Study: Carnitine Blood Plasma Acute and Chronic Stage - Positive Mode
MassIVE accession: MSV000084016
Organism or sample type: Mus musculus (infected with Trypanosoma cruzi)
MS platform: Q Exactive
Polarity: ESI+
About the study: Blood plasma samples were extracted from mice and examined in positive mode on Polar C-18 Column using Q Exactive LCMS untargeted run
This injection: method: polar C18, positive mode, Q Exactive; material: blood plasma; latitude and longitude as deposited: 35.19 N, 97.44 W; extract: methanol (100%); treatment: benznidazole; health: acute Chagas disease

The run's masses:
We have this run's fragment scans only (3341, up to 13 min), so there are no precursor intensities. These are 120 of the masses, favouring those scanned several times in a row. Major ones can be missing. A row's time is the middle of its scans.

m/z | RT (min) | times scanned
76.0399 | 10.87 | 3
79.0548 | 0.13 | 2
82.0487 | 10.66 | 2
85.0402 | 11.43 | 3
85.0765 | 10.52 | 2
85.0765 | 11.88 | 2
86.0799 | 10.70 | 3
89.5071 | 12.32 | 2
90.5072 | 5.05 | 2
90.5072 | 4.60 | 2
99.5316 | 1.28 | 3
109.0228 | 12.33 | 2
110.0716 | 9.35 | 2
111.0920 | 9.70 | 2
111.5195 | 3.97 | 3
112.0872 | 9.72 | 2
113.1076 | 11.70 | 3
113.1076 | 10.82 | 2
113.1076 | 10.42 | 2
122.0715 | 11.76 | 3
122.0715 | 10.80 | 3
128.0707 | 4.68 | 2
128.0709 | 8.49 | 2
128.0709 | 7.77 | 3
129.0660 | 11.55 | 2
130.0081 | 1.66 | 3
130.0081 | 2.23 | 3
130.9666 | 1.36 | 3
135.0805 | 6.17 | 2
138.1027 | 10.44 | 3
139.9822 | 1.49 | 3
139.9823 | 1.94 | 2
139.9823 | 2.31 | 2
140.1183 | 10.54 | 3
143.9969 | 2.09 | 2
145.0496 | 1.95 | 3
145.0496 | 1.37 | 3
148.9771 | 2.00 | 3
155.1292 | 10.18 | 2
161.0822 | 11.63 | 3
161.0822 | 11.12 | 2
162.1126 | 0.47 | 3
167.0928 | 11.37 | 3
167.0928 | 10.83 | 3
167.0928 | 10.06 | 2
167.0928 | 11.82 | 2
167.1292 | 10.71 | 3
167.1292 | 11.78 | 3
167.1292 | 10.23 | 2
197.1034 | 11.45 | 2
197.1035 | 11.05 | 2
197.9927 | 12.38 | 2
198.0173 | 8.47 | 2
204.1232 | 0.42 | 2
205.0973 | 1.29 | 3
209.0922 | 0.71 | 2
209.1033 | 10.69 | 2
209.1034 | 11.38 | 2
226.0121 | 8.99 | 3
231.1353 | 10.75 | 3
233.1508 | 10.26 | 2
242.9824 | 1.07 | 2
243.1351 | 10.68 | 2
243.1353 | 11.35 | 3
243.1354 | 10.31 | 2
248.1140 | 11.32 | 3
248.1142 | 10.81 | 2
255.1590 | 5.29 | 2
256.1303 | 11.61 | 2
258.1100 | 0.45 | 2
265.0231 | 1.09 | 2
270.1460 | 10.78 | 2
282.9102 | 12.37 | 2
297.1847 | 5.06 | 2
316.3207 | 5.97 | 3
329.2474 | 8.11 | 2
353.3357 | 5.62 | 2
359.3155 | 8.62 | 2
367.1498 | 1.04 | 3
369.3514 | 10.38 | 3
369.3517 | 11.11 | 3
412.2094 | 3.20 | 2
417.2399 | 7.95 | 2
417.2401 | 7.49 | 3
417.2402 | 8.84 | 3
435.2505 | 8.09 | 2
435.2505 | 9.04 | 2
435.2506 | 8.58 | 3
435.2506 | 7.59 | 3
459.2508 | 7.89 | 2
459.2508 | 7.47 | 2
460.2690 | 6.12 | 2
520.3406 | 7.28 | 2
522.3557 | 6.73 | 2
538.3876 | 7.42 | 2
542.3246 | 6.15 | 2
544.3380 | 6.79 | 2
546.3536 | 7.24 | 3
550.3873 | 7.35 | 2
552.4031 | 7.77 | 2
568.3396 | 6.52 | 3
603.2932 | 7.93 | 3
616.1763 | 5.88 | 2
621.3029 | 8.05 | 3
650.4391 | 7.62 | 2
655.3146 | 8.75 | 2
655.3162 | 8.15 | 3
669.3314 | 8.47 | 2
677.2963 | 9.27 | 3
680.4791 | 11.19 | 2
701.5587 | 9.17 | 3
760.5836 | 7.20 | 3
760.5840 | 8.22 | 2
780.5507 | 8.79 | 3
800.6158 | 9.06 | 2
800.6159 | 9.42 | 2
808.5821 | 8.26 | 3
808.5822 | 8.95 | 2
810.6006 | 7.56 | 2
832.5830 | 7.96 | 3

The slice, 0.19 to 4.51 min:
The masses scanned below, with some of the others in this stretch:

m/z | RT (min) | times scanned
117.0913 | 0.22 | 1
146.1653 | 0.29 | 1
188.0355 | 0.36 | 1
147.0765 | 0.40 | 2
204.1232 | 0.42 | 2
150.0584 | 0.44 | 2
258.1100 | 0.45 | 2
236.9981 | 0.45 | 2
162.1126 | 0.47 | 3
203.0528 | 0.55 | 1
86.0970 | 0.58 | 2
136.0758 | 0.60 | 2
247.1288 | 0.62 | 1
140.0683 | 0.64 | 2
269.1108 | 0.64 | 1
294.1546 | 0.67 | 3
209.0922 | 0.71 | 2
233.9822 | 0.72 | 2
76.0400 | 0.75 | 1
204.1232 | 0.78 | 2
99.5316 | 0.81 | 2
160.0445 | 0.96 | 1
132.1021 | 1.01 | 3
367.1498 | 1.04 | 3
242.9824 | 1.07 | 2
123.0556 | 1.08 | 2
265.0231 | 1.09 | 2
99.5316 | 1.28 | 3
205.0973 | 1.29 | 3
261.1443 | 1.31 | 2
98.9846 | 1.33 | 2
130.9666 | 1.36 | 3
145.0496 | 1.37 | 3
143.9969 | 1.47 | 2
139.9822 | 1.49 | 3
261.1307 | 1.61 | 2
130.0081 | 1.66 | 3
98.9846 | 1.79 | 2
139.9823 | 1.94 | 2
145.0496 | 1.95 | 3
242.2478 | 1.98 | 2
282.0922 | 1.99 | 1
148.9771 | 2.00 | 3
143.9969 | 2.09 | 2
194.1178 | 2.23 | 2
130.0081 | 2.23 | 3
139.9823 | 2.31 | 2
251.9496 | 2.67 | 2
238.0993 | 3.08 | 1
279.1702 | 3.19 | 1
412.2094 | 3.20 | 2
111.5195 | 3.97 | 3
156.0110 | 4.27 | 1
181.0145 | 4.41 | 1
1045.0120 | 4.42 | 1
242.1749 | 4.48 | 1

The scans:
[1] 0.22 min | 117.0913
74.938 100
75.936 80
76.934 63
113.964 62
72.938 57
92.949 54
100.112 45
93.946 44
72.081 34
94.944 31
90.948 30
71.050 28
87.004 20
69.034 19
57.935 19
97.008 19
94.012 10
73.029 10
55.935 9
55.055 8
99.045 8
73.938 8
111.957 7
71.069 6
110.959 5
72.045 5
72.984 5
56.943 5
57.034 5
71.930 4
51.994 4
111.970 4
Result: Mass differences fit C2H6O to 71.050. By mass alone: 73.029 C3H5O2+, 72.081 C4H10N+, 72.045 C3H6NO+, 71.050 C4H7O+, 55.055 C4H7+.

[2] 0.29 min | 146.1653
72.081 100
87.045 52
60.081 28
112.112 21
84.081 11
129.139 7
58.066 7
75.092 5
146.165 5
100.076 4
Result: Likely spermidine, NCCCCNCCCN (C7H19N3, [M+H]+). Likely class: Organonitrogen compounds.
Peak formulas, by exact mass: m/z 58.066 C3H8N+ (loss of C4H12N2); m/z 60.081 C3H10N+ (loss of C4H10N2); m/z 72.081 C4H10N+ (loss of C3H10N2); m/z 75.092 C3H11N2+ (loss of C4H9N); m/z 129.139 C7H17N2+ (loss of NH3); m/z 146.165 C7H20N3+ precursor
Possible structures for C7H19N3 [M+H]+ (probability): spermidine, NCCCCNCCCN, p=89%; not listed, p=11%

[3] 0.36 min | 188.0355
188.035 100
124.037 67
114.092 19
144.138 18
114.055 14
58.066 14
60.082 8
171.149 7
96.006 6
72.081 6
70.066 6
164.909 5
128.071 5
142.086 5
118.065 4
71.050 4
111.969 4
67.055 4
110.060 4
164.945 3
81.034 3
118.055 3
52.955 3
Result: Likely Methionine sulfoxide, C[S+]([O-])CCC(N)C(=O)O (C5H11NO3S, [M+Na]+). A better scan would help confirm this.
Peak formulas, by exact mass: m/z 58.066 C3H8N+; m/z 60.082 C3H10N+; m/z 67.055 C5H7+; m/z 70.066 C4H8N+; m/z 71.050 C4H7O+; m/z 72.081 C4H10N+; m/z 81.034 C5H5O+; m/z 96.006 C2H3NNaO2+ (loss of C3H8OS); m/z 114.055 C5H8NO2+; m/z 124.037 C4H7NNaO2+ (loss of CH4OS); m/z 188.035 C5H11NNaO3S+ precursor
Possible structures for C5H11NO3S [M+Na]+ (probability): Methionine sulfoxide, C[S+]([O-])CCC(N)C(=O)O, p=77%; not listed, p=23%

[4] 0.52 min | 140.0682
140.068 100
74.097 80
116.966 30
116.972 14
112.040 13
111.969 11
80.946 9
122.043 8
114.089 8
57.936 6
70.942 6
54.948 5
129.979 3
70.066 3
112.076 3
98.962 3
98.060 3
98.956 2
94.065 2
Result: Reads as inorganic or metal-containing ion. A better scan would help confirm this.

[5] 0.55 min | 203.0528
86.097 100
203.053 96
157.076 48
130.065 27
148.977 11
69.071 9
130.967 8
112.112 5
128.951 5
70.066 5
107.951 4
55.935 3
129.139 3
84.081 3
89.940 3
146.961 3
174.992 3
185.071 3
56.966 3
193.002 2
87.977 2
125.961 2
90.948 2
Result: Reads as inorganic or metal-containing ion. A better scan would help confirm this.

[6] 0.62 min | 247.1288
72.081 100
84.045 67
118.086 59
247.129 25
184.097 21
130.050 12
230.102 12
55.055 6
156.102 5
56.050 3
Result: Likely gamma-glutamylvaline, CC(C)C(NC(=O)CCC(N)C(=O)O)C(=O)O (C10H18N2O5, [M+H]+). Likely class: Carboxylic acids and derivatives.
Peak formulas, by exact mass: m/z 55.055 C4H7+; m/z 72.081 C4H10N+ valine immonium; m/z 84.045 C4H6NO+; m/z 118.086 C5H12NO2+; m/z 130.050 C5H8NO3+; m/z 156.102 C8H14NO2+ (loss of C2H5NO3); m/z 184.097 C9H14NO3+ (loss of CH5NO2); m/z 230.102 C10H16NO5+ (loss of NH3); m/z 247.129 C10H19N2O5+ precursor
Possible structures for C10H18N2O5 [M+H]+ (probability): gamma-glutamylvaline, CC(C)C(NC(=O)CCC(N)C(=O)O)C(=O)O, p=71%; 2-amino-5-[[(1S)-1-carboxybutyl]amino]-5-oxopentanoic acid, CCCC(NC(=O)CCC(N)C(=O)O)C(=O)O, p=4%; not listed, p=25%

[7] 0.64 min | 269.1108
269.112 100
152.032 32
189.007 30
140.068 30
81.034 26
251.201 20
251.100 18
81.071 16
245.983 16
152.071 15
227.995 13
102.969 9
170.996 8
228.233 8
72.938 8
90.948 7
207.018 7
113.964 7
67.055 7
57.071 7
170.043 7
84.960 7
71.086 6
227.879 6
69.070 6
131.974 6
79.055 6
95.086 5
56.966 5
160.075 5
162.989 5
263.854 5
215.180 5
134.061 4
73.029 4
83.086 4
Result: Comes out with scan 6, and together they fit one molecule, C10H18N2O5, as [M+H]+ there and [M+Na]+ here. [M+Na]+ of C10H18N2O5; best candidate, uncertain: gamma-glutamylvaline, CC(C)C(NC(=O)CCC(N)C(=O)O)C(=O)O. Another ion of the same compound would help confirm this.
Peak formulas, by exact mass: m/z 57.071 C4H9+; m/z 67.055 C5H7+; m/z 69.070 C5H9+; m/z 71.086 C5H11+; m/z 73.029 C3H5O2+; m/z 79.055 C6H7+; m/z 81.034 C5H5O+; m/z 81.071 C6H9+; m/z 83.086 C6H11+; m/z 95.086 C7H11+; m/z 134.061 C8H8NO+; m/z 140.068 C5H11NNaO2+; m/z 152.032 C5H7NNaO3+; m/z 152.071 C8H10NO2+; m/z 160.075 C8H11NNaO+; m/z 170.043 C5H9NNaO4+ (loss of C5H9NO); m/z 251.100 C10H16N2NaO4+ (loss of H2O); m/z 269.112 C10H18N2NaO5+ precursor

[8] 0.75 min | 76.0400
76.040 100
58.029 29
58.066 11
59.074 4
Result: Tentative composition C2H6NO2+.
Peak formulas, by exact mass: m/z 58.029 C2H4NO+ (loss of H2O); m/z 76.040 C2H6NO2+ precursor
Possible structures for C2H5NO2 [M+H]+ (probability): Glycine, NCC(=O)O, p=18%; 2-hydroxyacetamide, NC(=O)CO, p=10%; 2-aminooxiran-2-ol, NC1(O)CO1, p=5%; 3-aminooxiran-2-ol, NC1OC1O, p=4%; Acetohydroxamic acid, CC(=O)NO, p=4%; not listed, p=59%

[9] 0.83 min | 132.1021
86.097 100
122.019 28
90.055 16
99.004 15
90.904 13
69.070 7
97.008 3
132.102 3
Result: Composition C6H14NO2+; not identified further. May be an in-source fragment.
Peak formulas, by exact mass: m/z 69.070 C5H9+ (loss of CH5NO2); m/z 86.097 C5H12N+ (loss of CH2O2); m/z 90.055 C3H8NO2+ (loss of C3H6); m/z 132.102 C6H14NO2+ precursor

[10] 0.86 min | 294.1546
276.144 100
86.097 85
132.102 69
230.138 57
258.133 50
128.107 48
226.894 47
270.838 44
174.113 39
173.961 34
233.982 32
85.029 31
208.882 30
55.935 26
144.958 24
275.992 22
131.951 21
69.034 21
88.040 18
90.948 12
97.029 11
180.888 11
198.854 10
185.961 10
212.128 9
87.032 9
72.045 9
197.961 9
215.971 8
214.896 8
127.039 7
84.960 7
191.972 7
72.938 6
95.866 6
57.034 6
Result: Composition C12H24NO7+; not identified further.
Peak formulas, by exact mass: m/z 57.034 C3H5O+; m/z 69.034 C4H5O+; m/z 72.045 C3H6NO+; m/z 85.029 C4H5O2+; m/z 86.097 C5H12N+; m/z 88.040 C3H6NO2+; m/z 97.029 C5H5O2+; m/z 127.039 C6H7O3+; m/z 128.107 C7H14NO+; m/z 132.102 C6H14NO2+; m/z 174.113 C8H16NO3+; m/z 212.128 C11H18NO3+; m/z 276.144 C12H22NO6+ (loss of H2O)

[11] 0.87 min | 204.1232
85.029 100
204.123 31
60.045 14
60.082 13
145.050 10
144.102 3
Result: Composition C9H18NO4+; not identified further.
Peak formulas, by exact mass: m/z 60.045 C2H6NO+; m/z 60.082 C3H10N+; m/z 85.029 C4H5O2+; m/z 145.050 C6H9O4+ (loss of C3H9N); m/z 204.123 C9H18NO4+ precursor

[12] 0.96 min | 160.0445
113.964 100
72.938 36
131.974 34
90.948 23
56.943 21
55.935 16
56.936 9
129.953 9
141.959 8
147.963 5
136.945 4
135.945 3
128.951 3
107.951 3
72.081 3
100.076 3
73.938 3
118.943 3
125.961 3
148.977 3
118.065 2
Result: Reads as inorganic or metal-containing ion.

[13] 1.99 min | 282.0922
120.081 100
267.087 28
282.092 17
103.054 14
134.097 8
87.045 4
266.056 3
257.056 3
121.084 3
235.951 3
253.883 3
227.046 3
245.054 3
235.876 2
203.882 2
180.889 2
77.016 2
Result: By mass alone: 134.097 C9H12N+, 120.081 C8H10N+, 103.054 C8H7+.

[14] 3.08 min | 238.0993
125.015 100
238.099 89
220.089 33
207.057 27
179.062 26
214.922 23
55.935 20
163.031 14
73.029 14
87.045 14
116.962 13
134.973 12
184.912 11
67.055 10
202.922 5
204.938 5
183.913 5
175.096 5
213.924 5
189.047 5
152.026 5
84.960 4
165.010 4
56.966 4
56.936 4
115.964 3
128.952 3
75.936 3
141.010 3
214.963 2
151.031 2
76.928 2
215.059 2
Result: [M+H]+ of C13H16ClNO; best candidate, uncertain: Ketamine, CNC1(c2ccccc2Cl)CCCCC1=O. The call may need more than this one scan.
Peak formulas, by exact mass: m/z 67.055 C5H7+; m/z 125.015 C7H6Cl+; m/z 152.026 C8H7ClN+ (loss of C5H10O); m/z 163.031 C10H8Cl+ (loss of C3H9NO); m/z 179.062 C11H12Cl+ (loss of C2H5NO); m/z 189.047 C12H10Cl+; m/z 207.057 C12H12ClO+ (loss of CH5N); m/z 220.089 C13H15ClN+ (loss of H2O); m/z 238.099 C13H17ClNO+ precursor
Possible structures for C13H16ClNO [M+H]+ (probability): Ketamine, CNC1(c2ccccc2Cl)CCCCC1=O, p=57%; not listed, p=43%

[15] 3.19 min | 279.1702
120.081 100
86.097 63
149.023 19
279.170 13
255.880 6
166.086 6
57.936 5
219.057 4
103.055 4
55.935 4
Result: C15H23N2O3+; most likely C15H22N2O3 as [M+H]+. No structure assigned. Likely class: Carboxylic acids and derivatives.
Peak formulas, by exact mass: m/z 86.097 C5H12N+; m/z 120.081 C8H10N+; m/z 149.023 C8H5O3+; m/z 166.086 C9H12NO2+; m/z 279.170 C15H23N2O3+ precursor
Possible structures for C15H22N2O3 [M+H]+ (probability): H-Leu-Phe-OH, CC(C)CC(N)C(=O)NC(Cc1ccccc1)C(=O)O, p=12%; H-Phe-Leu-OH, CC(C)CC(NC(=O)C(N)Cc1ccccc1)C(=O)O, p=6%; H-Ile-Phe, CCC(C)C(N)C(=O)NC(Cc1ccccc1)C(=O)O, p=5%; Phenylalanylisoleucine, CCC(C)C(NC(=O)C(N)Cc1ccccc1)C(=O)O, p=3%; not listed, p=74%

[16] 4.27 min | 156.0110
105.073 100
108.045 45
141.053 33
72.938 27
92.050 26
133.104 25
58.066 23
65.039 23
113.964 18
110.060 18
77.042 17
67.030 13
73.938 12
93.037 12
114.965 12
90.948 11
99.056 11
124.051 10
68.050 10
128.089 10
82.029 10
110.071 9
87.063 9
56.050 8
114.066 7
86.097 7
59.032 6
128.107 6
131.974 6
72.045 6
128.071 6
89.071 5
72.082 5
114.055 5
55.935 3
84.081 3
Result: Tentative composition C6H6NO2S+. A better scan would help confirm this.

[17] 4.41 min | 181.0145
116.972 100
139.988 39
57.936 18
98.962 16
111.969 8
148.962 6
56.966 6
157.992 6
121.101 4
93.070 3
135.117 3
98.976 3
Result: Reads as inorganic or metal-containing ion.

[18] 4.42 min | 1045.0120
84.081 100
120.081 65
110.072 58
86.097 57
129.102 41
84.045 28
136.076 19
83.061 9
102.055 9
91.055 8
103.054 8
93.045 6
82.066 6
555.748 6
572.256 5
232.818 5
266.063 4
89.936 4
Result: By mass alone: 120.081 C8H10N+, 110.072 C5H8N3+, 103.054 C8H7+, 102.055 C4H8NO2+, 93.045 C5H5N2+, 91.055 C7H7+, 86.097 C5H12N+, 84.081 C5H10N+, 84.045 C4H6NO+, 83.061 C4H7N2+, 82.066 C5H8N+.

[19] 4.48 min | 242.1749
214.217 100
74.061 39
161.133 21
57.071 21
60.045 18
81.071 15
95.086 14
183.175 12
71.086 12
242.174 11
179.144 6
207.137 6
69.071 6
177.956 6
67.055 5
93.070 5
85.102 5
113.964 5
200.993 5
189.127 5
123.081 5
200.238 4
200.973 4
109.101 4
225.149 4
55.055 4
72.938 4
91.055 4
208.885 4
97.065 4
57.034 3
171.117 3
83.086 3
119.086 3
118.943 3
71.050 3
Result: By mass alone: 95.086 C7H11+, 93.070 C7H9+, 81.071 C6H9+, 74.061 C3H8NO+, 71.086 C5H11+, 69.071 C5H9+, 67.055 C5H7+, 60.045 C2H6NO+, 57.071 C4H9+.

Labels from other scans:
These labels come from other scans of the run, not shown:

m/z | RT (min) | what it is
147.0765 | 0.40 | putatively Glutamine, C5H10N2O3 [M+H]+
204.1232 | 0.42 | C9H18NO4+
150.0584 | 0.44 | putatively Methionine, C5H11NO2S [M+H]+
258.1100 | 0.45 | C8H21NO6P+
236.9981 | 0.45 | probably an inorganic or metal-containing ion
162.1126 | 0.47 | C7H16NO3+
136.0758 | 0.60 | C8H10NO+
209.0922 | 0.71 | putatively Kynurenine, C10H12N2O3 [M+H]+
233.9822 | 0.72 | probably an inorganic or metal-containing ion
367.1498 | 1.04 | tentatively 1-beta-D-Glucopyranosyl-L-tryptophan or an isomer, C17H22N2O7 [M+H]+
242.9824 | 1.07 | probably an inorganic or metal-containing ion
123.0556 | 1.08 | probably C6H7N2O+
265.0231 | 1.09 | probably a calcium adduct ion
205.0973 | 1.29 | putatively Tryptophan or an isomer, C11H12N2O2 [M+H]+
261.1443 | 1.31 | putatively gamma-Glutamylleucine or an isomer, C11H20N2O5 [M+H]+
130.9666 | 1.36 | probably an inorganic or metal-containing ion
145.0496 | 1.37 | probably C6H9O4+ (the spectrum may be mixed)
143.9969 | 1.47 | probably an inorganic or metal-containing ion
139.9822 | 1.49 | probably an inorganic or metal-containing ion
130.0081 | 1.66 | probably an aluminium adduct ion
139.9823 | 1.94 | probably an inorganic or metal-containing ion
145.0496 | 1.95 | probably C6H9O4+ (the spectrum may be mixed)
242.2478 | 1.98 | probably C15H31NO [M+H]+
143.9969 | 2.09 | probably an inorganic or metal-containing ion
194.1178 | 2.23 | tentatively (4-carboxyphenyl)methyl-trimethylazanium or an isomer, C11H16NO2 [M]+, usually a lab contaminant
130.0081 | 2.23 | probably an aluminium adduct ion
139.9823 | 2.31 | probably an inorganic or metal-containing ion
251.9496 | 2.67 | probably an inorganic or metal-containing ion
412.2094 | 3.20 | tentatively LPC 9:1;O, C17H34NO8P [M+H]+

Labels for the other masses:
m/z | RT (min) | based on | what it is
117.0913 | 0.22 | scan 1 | unlabelled
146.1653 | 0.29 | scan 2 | likely spermidine, C7H19N3 [M+H]+
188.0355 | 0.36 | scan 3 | likely Methionine sulfoxide, C5H11NO3S [M+Na]+
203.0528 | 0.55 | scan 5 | probably an inorganic or metal-containing ion
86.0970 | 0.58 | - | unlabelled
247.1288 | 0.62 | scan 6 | likely gamma-glutamylvaline, C10H18N2O5 [M+H]+
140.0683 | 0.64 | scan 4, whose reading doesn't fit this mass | unlabelled
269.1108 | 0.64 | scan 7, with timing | probably [M+Na]+ of the molecule that gives 247.1288 (likely gamma-glutamylvaline)
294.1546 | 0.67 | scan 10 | C12H24NO7+
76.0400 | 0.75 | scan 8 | tentatively C2H6NO2+
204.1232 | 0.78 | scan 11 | C9H18NO4+
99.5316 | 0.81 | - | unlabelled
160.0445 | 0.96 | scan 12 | probably an inorganic or metal-containing ion
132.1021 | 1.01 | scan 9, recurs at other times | C6H14NO2+ (perhaps background, or a peak's tail)
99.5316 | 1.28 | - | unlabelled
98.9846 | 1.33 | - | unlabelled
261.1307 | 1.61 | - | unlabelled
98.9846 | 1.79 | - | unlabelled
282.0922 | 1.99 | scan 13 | unlabelled
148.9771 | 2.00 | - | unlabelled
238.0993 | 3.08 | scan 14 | tentatively Ketamine, C13H16ClNO [M+H]+
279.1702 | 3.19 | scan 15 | probably C15H22N2O3 [M+H]+
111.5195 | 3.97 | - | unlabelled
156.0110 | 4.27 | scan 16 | tentatively C6H6NO2S+
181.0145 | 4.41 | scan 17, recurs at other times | probably an inorganic or metal-containing ion (perhaps background, or a peak's tail)
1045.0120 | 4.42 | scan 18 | unlabelled
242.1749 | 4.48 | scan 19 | unlabelled

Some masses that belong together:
- At 0.62 min, 2 masses probably come from one molecule, likely gamma-glutamylvaline (C10H18N2O5): 247.1288 [M+H]+ and 269.1108 [M+Na]+.